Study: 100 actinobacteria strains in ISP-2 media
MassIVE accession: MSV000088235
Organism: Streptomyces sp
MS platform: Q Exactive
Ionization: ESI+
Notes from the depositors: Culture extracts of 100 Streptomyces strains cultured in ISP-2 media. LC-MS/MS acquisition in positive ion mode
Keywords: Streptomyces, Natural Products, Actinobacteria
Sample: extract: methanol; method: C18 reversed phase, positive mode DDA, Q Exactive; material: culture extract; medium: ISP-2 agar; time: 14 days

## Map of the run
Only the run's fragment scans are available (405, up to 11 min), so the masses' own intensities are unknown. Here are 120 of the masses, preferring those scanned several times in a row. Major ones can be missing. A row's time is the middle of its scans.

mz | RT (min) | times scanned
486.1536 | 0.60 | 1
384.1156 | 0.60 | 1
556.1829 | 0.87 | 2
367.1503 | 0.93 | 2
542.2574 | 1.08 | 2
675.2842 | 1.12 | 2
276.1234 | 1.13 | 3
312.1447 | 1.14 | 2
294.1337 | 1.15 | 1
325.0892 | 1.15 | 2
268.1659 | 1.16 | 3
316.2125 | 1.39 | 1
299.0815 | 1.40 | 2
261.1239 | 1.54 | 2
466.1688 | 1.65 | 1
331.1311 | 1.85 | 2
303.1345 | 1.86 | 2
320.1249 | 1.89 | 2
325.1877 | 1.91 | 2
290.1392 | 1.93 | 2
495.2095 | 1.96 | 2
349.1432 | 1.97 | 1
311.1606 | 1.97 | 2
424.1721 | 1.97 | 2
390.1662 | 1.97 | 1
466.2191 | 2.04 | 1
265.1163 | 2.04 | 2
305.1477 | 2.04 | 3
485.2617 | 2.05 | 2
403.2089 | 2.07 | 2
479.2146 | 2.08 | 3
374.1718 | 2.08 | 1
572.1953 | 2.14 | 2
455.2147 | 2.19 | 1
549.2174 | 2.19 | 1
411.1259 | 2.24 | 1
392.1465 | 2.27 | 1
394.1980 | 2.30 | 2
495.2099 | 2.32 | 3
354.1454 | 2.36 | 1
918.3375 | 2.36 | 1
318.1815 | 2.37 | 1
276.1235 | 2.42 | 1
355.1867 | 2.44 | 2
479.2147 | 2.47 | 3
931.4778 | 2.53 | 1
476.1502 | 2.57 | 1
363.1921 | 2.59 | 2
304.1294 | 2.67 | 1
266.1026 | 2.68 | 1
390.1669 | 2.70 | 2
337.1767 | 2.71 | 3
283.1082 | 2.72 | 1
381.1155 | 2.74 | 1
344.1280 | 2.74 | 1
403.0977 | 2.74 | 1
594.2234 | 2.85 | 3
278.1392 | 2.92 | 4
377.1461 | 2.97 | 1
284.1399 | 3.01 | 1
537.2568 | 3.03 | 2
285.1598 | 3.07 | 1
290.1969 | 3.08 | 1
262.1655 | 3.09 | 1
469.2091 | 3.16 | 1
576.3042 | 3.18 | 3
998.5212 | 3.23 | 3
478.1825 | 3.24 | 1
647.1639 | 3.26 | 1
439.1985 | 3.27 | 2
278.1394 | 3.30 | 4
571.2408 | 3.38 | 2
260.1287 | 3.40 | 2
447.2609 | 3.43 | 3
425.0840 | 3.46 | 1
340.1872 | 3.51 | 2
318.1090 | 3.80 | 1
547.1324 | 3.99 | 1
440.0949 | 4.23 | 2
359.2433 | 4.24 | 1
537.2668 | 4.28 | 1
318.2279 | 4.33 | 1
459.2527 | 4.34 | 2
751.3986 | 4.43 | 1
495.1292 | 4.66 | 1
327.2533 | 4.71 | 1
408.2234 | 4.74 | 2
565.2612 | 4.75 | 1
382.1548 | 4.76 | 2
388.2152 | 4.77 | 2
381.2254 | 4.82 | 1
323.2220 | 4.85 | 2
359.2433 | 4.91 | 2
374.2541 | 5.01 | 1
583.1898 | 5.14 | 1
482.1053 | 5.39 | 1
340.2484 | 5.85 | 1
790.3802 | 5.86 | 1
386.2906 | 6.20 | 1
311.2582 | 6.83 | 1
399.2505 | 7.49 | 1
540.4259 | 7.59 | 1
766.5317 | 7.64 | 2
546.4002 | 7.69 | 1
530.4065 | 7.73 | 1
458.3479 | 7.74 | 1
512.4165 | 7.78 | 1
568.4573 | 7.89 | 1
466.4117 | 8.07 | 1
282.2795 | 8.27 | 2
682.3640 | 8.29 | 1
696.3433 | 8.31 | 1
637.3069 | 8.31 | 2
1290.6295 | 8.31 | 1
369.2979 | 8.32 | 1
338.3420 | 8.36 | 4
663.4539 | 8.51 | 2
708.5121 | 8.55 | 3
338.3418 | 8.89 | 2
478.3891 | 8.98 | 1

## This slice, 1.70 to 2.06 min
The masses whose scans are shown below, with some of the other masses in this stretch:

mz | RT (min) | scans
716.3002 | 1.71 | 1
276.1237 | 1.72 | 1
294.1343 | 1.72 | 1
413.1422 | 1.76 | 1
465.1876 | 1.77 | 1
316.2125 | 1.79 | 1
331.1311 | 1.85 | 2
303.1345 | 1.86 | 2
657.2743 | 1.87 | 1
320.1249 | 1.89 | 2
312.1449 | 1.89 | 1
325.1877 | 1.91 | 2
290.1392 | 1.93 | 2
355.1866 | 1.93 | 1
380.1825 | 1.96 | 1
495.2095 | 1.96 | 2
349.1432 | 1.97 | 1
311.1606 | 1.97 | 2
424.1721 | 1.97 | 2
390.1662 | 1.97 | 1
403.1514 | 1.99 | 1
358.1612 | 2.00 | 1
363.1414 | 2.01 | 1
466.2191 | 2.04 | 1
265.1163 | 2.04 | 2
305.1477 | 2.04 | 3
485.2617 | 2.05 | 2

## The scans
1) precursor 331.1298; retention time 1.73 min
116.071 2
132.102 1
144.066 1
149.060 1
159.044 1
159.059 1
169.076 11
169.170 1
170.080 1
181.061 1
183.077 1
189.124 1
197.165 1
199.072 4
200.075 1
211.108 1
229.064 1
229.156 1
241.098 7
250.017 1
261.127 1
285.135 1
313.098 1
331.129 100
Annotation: Ranked ion formulas (unconfirmed): C17H19N2O5+, score 0.18. Mass differences fit C6H10O5 to 169.076. Low-mass fragments fit 144.066 C6H10NO3+, 132.102 C6H14NO2+, 116.071 C5H10NO2+.

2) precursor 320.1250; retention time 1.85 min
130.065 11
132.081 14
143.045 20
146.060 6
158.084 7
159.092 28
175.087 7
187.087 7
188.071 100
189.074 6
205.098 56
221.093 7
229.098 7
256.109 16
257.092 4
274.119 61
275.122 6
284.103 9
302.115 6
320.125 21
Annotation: [M+H]+ of C15H17N3O5; a weak lead is NC(CC(=O)NC(Cc1c[nH]c2ccccc12)C(=O)O)C(=O)O or something close to it. Estimated probability 0.52.
Peak assignments:
- 320.125 C15H18N3O5+ precursor
- 302.115 C15H16N3O4+ (H2O lost)
- 284.103 C15H14N3O3+ (2 H2O lost)
- 274.119 C14H16N3O3+ (CH2O2 lost)
- 257.092 C14H13N2O3+ (CH5NO2 lost)
- 256.109 C14H14N3O2+ (CH2O2 + H2O lost)
- 229.098 C13H13N2O2+ (C2H5NO3 lost)
- 221.093 C11H13N2O3+ (C4H5NO2 lost)
- 205.098 C11H13N2O2+
- 188.071 C11H10NO2+
- 187.087 C11H11N2O+
- 175.087 C10H11N2O+
- 159.092 C10H11N2+
- 146.060 C9H8NO+
- 143.045 C5H7N2O3+
- 132.081 C9H10N+
- 130.065 C9H8N+
Ranked candidates for C15H17N3O5 [M+H]+:
- NC(CC(=O)NC(Cc1c[nH]c2ccccc12)C(=O)O)C(=O)O (40%)
- aspartyltryptophan, NC(CC(=O)O)C(=O)NC(Cc1c[nH]c2ccccc12)C(=O)O (21%)
- other (39%)

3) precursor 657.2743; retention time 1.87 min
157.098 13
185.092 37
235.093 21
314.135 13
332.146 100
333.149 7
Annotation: Composition C27H41N6O13+; not identified further. Estimated probability 0.96. Class: Peptidomimetics.
Peak assignments:
- 332.146 C13H22N3O7+
- 314.135 C13H20N3O6+
- 185.092 C8H13N2O3+
- 157.098 C7H13N2O2+

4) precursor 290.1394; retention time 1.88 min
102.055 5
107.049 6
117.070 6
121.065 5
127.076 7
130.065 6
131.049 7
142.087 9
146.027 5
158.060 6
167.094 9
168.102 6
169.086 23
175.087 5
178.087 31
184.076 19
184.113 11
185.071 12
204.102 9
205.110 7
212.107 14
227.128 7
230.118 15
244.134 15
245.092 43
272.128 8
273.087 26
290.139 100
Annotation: Mass differences fit H2O to 272.128, CH2O2 to 244.134, C2H4O2 to 230.118. Low-mass fragments fit 142.087 C7H12NO2+, 130.065 C9H8N+, 127.076 C7H11O2+, 117.070 C9H9+, 102.055 C4H8NO2+.

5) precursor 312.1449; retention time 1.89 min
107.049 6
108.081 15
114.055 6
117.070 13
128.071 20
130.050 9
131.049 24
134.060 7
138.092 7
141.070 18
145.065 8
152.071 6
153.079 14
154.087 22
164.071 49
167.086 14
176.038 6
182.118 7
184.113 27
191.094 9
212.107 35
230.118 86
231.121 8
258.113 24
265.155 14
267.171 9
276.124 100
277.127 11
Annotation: C15H22NO6+; most likely C15H21NO6 as [M+H]+. No structure assigned. Estimated probability 0.84.
Peak assignments:
- 276.124 C15H18NO4+ (2 H2O lost)
- 258.113 C15H16NO3+ (3 H2O lost)
- 230.118 C14H16NO2+
- 212.107 C14H14NO+
- 184.113 C13H14N+
- 182.118 C10H16NO2+
- 167.086 C13H11+
- 164.071 C9H10NO2+
- 154.087 C8H12NO2+
- 153.079 C8H11NO2+•
- 152.071 C8H10NO2+
- 145.065 C10H9O+
- 141.070 C11H9+
- 138.092 C8H12NO+
- 134.060 C8H8NO+
- 131.049 C9H7O+
- 130.050 C5H8NO3+
- 128.071 C6H10NO2+
- 117.070 C9H9+
- 114.055 C5H8NO2+
- 108.081 C7H10N+
- 107.049 C7H7O+
Ranked candidates for C15H21NO6 [M+H]+:
- Domoic acid, CC(=CC=CC(C)C(=O)O)C1CNC(C(=O)O)C1CC(=O)O (10%)
- other (90%)

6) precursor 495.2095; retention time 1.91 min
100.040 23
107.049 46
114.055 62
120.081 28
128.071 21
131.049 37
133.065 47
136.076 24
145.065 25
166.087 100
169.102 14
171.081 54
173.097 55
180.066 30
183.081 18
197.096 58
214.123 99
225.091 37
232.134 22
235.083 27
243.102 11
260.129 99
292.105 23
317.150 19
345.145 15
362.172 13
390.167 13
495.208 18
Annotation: Probably not a sample metabolite as such: calcium adduct ion, CaC18H37N3O10+. Estimated probability 0.51.

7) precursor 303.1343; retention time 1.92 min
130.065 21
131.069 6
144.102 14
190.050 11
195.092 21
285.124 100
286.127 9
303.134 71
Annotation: C16H19N2O4+; most likely C16H18N2O4 as [M+H]+. No structure assigned. Estimated probability 0.91.
Peak assignments:
- 303.134 C16H19N2O4+ precursor
- 285.124 C16H17N2O3+ (H2O lost)
- 195.092 C13H11N2+
- 190.050 C10H8NO3+
- 144.102 C7H14NO2+
- 130.065 C9H8N+
Ranked candidates for C16H18N2O4 [M+H]+:
- Aspergillspin B, OCC(O)C(O)CC(O)c1nccc2c1[nH]c1ccccc12 (53%)
- other (47%)

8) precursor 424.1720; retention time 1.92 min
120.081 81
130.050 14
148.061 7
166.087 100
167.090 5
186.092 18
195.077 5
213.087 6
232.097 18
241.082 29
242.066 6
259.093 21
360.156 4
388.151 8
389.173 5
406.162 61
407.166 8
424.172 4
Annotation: C19H26N3O8+; most likely C19H25N3O8 as [M+H]+. No structure assigned. Estimated probability 0.96. Class: Carboxylic acids and derivatives.
Peak assignments:
- 424.172 C19H26N3O8+ precursor
- 406.162 C19H24N3O7+ (H2O lost)
- 388.151 C19H22N3O6+ (2 H2O lost)
- 360.156 C18H22N3O5+ (CH2O2 + H2O lost)
- 259.093 C10H15N2O6+
- 242.066 C10H12NO6+
- 241.082 C10H13N2O5+
- 232.097 C13H14NO3+
- 213.087 C9H13N2O4+
- 195.077 C9H11N2O3+
- 186.092 C12H12NO+
- 166.087 C9H12NO2+
- 148.061 C5H10NO4+
- 130.050 C5H8NO3+
- 120.081 C8H10N+
Ranked candidates for C19H25N3O8 [M+H]+:
- NC(CCC(=O)NC(CCC(=O)NC(Cc1ccccc1)C(=O)O)C(=O)O)C(=O)O (in silico) (16%)
- NC(CCC(=O)NC(CCC(=O)O)C(=O)NC(Cc1ccccc1)C(=O)O)C(=O)O (in silico) (3%)
- other (81%)

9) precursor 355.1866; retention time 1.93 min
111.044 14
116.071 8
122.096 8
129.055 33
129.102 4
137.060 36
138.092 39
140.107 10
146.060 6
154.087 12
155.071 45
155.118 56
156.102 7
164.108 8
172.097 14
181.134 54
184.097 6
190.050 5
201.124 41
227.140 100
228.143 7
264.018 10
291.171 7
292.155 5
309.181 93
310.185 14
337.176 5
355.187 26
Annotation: Best ion formula, uncertain: C17H27N2O6+. Estimated probability 0.83.
Peak assignments:
- 355.187 C17H27N2O6+ precursor
- 337.176 C17H25N2O5+ (H2O lost)
- 309.181 C16H25N2O4+ (CH2O2 lost)
- 292.155 C16H22NO4+ (CH5NO2 lost)
- 291.171 C16H23N2O3+ (CH2O2 + H2O lost)
- 227.140 C11H19N2O3+
- 201.124 C9H17N2O3+
- 190.050 C10H8NO3+
- 184.097 C9H14NO3+
- 181.134 C10H17N2O+
- 172.097 C8H14NO3+
- 164.108 C10H14NO+
- 156.102 C8H14NO2+
- 155.118 C8H15N2O+
- 155.071 C8H11O3+
- 154.087 C8H12NO2+
- 146.060 C9H8NO+
- 140.107 C8H14NO+
- 138.092 C8H12NO+
- 137.060 C8H9O2+
- 129.102 C6H13N2O+
- 129.055 C6H9O3+
- 122.096 C8H12N+
- 116.071 C5H10NO2+
- 111.044 C6H7O2+
Ranked candidates for C17H26N2O6 [M+H]+:
- CC(C)CC1C(=O)N2CCCC2C2(O)OC(C(=O)O)(C(C)C)C(=O)N12 (16%)
- CC=C1NC(=O)C(C(C)C)OC(=O)C(C(C)C)NC(=O)C(C)OC1=O (in silico) (4%)
- other (80%)

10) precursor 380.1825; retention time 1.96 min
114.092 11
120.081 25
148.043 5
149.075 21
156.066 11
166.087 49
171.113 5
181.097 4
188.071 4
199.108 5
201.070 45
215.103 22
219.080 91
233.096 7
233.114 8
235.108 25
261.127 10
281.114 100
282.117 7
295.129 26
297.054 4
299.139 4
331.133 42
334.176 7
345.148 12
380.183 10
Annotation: C18H26N3O6+; most likely C18H25N3O6 as [M+H]+. No structure assigned. A better scan would help confirm this. Estimated probability 0.84.
Peak assignments:
- 380.183 C18H26N3O6+ precursor
- 334.176 C17H24N3O4+ (CH2O2 lost)
- 299.139 C17H19N2O3+
- 295.129 C14H19N2O5+ (C4H7NO lost)
- 281.114 C13H17N2O5+ (C5H9NO lost)
- 261.127 C17H15N3+•
- 235.108 C12H15N2O3+
- 233.114 C9H17N2O5+
- 233.096 C17H13O+
- 219.080 C16H11O+
- 215.103 C9H15N2O4+
- 201.070 C16H9+
- 199.108 C9H15N2O3+
- 188.071 C11H10NO2+
- 181.097 C9H13N2O2+
- 171.113 C8H15N2O2+
- 166.087 C9H12NO2+
- 156.066 C7H10NO3+
- 120.081 C8H10N+
- 114.092 C6H12NO+
Ranked candidates for C18H25N3O6 [M+H]+:
- Val-Asp-Phe, CC(C)C(N)C(=O)NC(CC(=O)O)C(=O)NC(Cc1ccccc1)C(=O)O (29%)
- other (71%)

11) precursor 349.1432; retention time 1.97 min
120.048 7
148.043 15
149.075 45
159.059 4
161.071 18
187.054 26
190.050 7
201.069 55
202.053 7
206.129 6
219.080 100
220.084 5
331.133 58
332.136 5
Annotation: Ranked ion formulas (unconfirmed): C14H25N2O6S+, score 0.56. Top candidate: [M+H]+ of C14H24N2O6S. Under C14H25N2O6S+: fragment formulas: 331.133 C14H23N2O5S+, 219.080 C8H15N2O3S+, 202.053 C8H12NO3S+, 201.069 C8H13N2O2S+, 190.050 C10H8NO3+, 187.054 C7H11N2O2S+, 161.071 C9H9N2O+, 159.059 C6H11N2OS+, 149.075 C5H13N2OS+, 148.043 C5H10NO2S+, 120.048 C4H10NOS+. Mass differences fit H2O to 331.133.

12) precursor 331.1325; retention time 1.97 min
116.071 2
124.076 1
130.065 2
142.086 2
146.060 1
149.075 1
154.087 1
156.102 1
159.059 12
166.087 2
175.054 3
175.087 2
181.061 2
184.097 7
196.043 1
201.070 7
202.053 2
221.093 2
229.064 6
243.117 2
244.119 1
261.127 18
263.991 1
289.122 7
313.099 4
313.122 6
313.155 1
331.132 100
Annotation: Best ion formula, uncertain: C14H23N2O5S+. Estimated probability 0.58.
Peak assignments:
- 331.132 C14H23N2O5S+ precursor
- 313.122 C14H21N2O4S+ (H2O lost)
- 313.099 C14H19NO5S+•
- 289.122 C12H21N2O4S+ (C2H2O lost)
- 261.127 C11H21N2O3S+ (C3H2O2 lost)
- 244.119 C11H18NO5+ (C3H5NS lost)
- 243.117 C11H19N2O2S+ (C3H4O3 lost)
- 229.064 C9H13N2O3S+
- 221.093 C11H13N2O3+
- 202.053 C8H12NO3S+
- 201.070 C8H13N2O2S+
- 196.043 C9H10NO2S+
- 184.097 C9H14NO3+
- 181.061 C8H9N2O3+
- 175.087 C10H11N2O+
- 166.087 C9H12NO2+
- 159.059 C6H11N2OS+
- 156.102 C8H14NO2+
- 154.087 C8H12NO2+
- 149.075 C5H13N2OS+
- 146.060 C9H8NO+
- 142.086 C7H12NO2+
- 130.065 C9H8N+
- 124.076 C7H10NO+
- 116.071 C5H10NO2+

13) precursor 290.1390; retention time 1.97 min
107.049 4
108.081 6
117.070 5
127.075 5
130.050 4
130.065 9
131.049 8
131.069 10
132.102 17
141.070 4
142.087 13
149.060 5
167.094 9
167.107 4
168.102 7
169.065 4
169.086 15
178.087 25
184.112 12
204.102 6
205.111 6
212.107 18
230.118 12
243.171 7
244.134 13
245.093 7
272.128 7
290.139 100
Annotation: Composition C16H20NO4+; not identified further. Estimated probability 1.00.
Peak assignments:
- 290.139 C16H20NO4+ precursor
- 272.128 C16H18NO3+ (H2O lost)
- 244.134 C15H18NO2+ (CH2O2 lost)
- 230.118 C14H16NO2+ (C2H4O2 lost)
- 212.107 C14H14NO+ (C2H6O3 lost)
- 204.102 C12H14NO2+ (C4H6O2 lost)
- 184.112 C13H14N+
- 178.087 C10H12NO2+
- 169.086 C9H13O3+
- 169.065 C12H9O+
- 168.102 C9H14NO2+
- 167.107 C10H15O2+
- 167.094 C9H13NO2+•
- 149.060 C9H9O2+
- 142.087 C7H12NO2+
- 141.070 C11H9+
- 132.102 C6H14NO2+
- 131.049 C9H7O+
- 130.065 C9H8N+
- 130.050 C5H8NO3+
- 127.075 C7H11O2+
- 117.070 C9H9+
- 108.081 C7H10N+
- 107.049 C7H7O+

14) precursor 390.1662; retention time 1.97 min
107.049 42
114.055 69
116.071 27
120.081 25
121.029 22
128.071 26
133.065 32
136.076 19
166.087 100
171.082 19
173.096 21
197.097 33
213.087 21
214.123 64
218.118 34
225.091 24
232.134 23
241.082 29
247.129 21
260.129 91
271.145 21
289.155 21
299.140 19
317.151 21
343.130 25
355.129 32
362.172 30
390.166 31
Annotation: Best ion formula, uncertain: C19H24N3O6+. Estimated probability 0.78.
Peak assignments:
- 390.166 C19H24N3O6+ precursor
- 362.172 C18H24N3O5+ (CO lost)
- 355.129 C19H19N2O5+ (H2O + NH3 lost)
- 343.130 C18H19N2O5+ (CH5NO lost)
- 317.151 C17H21N2O4+ (C2H3NO2 lost)
- 299.140 C17H19N2O3+ (C2H5NO3 lost)
- 289.155 C16H21N2O3+
- 271.145 C16H19N2O2+
- 260.129 C15H18NO3+
- 247.129 C10H19N2O5+
- 241.082 C10H13N2O5+
- 232.134 C14H18NO2+
- 225.091 C15H13O2+
- 218.118 C13H16NO2+
- 214.123 C14H16NO+
- 213.087 C9H13N2O4+
- 197.097 C14H13O+
- 173.096 C12H13O+
- 166.087 C9H12NO2+
- 136.076 C8H10NO+
- 133.065 C9H9O+
- 128.071 C6H10NO2+
- 121.029 C7H5O2+
- 120.081 C8H10N+
- 116.071 C5H10NO2+
- 114.055 C5H8NO2+
- 107.049 C7H7O+

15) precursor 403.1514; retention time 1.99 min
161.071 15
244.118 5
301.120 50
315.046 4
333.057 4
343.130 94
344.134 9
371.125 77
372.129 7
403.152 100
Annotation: Mass differences fit CH4O to 371.125, C2H4O2 to 343.130.

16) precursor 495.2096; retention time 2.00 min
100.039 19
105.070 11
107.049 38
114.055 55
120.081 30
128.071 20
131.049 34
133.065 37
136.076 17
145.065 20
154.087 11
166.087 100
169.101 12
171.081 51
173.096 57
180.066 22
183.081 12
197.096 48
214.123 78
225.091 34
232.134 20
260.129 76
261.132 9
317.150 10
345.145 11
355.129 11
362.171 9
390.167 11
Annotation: Probably not a sample metabolite as such: calcium adduct ion, CaC18H37N3O10+. Estimated probability 0.51.

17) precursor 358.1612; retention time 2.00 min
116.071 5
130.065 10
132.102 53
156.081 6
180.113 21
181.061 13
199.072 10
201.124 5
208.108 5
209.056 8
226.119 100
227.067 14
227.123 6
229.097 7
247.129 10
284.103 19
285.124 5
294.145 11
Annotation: C15H24N3O7+; most likely C15H23N3O7 as [M+H]+. No structure assigned. Estimated probability 0.81.
Peak assignments:
- 294.145 C14H20N3O4+ (CH2O2 + H2O lost)
- 247.129 C10H19N2O5+
- 229.097 C13H13N2O2+
- 227.067 C9H11N2O5+
- 226.119 C10H16N3O3+
- 209.056 C9H9N2O4+
- 208.108 C10H14N3O2+
- 201.124 C9H17N2O3+
- 199.072 C8H11N2O4+
- 181.061 C8H9N2O3+
- 180.113 C9H14N3O+
- 156.081 C11H10N+
- 132.102 C6H14NO2+
- 130.065 C9H8N+
- 116.071 C5H10NO2+

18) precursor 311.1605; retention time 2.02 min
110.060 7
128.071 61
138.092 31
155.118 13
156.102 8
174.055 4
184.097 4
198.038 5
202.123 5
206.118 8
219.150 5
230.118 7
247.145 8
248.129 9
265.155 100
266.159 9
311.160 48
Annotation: C15H23N2O5+; most likely C15H22N2O5 as [M+H]+. No structure assigned. Estimated probability 0.85. Class: Carboxylic acids and derivatives.
Peak assignments:
- 311.160 C15H23N2O5+ precursor
- 265.155 C14H21N2O3+ (CH2O2 lost)
- 248.129 C14H18NO3+ (CH5NO2 lost)
- 247.145 C14H19N2O2+ (CH2O2 + H2O lost)
- 230.118 C14H16NO2+
- 219.150 C13H19N2O+ (C2H4O4 lost)
- 206.118 C12H16NO2+
- 202.123 C13H16NO+
- 184.097 C9H14NO3+
- 156.102 C8H14NO2+
- 155.118 C8H15N2O+
- 138.092 C8H12NO+
- 128.071 C6H10NO2+
- 110.060 C6H8NO+

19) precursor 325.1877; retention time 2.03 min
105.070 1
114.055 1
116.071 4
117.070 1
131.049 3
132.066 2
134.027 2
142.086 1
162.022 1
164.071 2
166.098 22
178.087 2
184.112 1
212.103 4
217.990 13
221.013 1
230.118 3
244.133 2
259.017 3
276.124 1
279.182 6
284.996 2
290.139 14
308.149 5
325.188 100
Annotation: Best ion formula, uncertain: C15H25N4O4+. The call may need more than this one scan. Estimated probability 0.68.
Peak assignments:
- 325.188 C15H25N4O4+ precursor
- 279.182 C14H23N4O2+ (CH2O2 lost)
- 230.118 C14H16NO2+
- 212.103 C9H14N3O3+
- 184.112 C13H14N+
- 178.087 C10H12NO2+
- 166.098 C8H12N3O+
- 164.071 C9H10NO2+
- 142.086 C7H12NO2+
- 132.066 C5H10NO3+
- 131.049 C9H7O+
- 117.070 C9H9+
- 116.071 C5H10NO2+
- 114.055 C5H8NO2+
- 105.070 C8H9+

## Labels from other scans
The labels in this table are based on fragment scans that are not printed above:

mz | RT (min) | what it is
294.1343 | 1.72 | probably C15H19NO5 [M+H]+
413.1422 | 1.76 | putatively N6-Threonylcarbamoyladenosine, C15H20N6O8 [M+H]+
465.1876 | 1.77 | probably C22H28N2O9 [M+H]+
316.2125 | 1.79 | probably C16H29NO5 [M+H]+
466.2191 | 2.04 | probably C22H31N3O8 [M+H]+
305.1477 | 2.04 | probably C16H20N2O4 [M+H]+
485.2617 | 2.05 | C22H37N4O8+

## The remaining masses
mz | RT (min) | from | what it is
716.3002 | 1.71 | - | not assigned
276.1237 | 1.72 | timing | probably [M+H-H2O]+ of the molecule that gives 294.1343 (C15H19NO5)
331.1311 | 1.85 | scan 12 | tentatively C14H23N2O5S+
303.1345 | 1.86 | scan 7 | probably C16H18N2O4 [M+H]+
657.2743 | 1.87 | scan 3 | C27H41N6O13+
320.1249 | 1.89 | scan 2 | tentatively NC(CC(=O)NC(Cc1c[nH]c2ccccc12)C(=O)O)C(=O)O or an isomer, C15H17N3O5 [M+H]+
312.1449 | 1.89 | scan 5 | probably C15H21NO6 [M+H]+
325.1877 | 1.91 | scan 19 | tentatively C15H25N4O4+
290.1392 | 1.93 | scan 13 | C16H20NO4+
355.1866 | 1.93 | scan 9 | tentatively C17H27N2O6+
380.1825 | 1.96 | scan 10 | probably C18H25N3O6 [M+H]+
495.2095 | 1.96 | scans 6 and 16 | probably a calcium adduct ion
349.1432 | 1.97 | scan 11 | not assigned
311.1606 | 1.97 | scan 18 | probably C15H22N2O5 [M+H]+
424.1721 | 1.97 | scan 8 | probably C19H25N3O8 [M+H]+
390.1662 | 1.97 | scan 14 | tentatively C19H24N3O6+
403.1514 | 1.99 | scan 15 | not assigned
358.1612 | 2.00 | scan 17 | probably C15H23N3O7 [M+H]+
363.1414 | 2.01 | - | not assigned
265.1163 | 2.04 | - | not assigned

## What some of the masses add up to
- At 1.72 min, 2 masses probably come from one molecule, C15H19NO5: 294.1343 [M+H]+ and 276.1237 [M+H-H2O]+.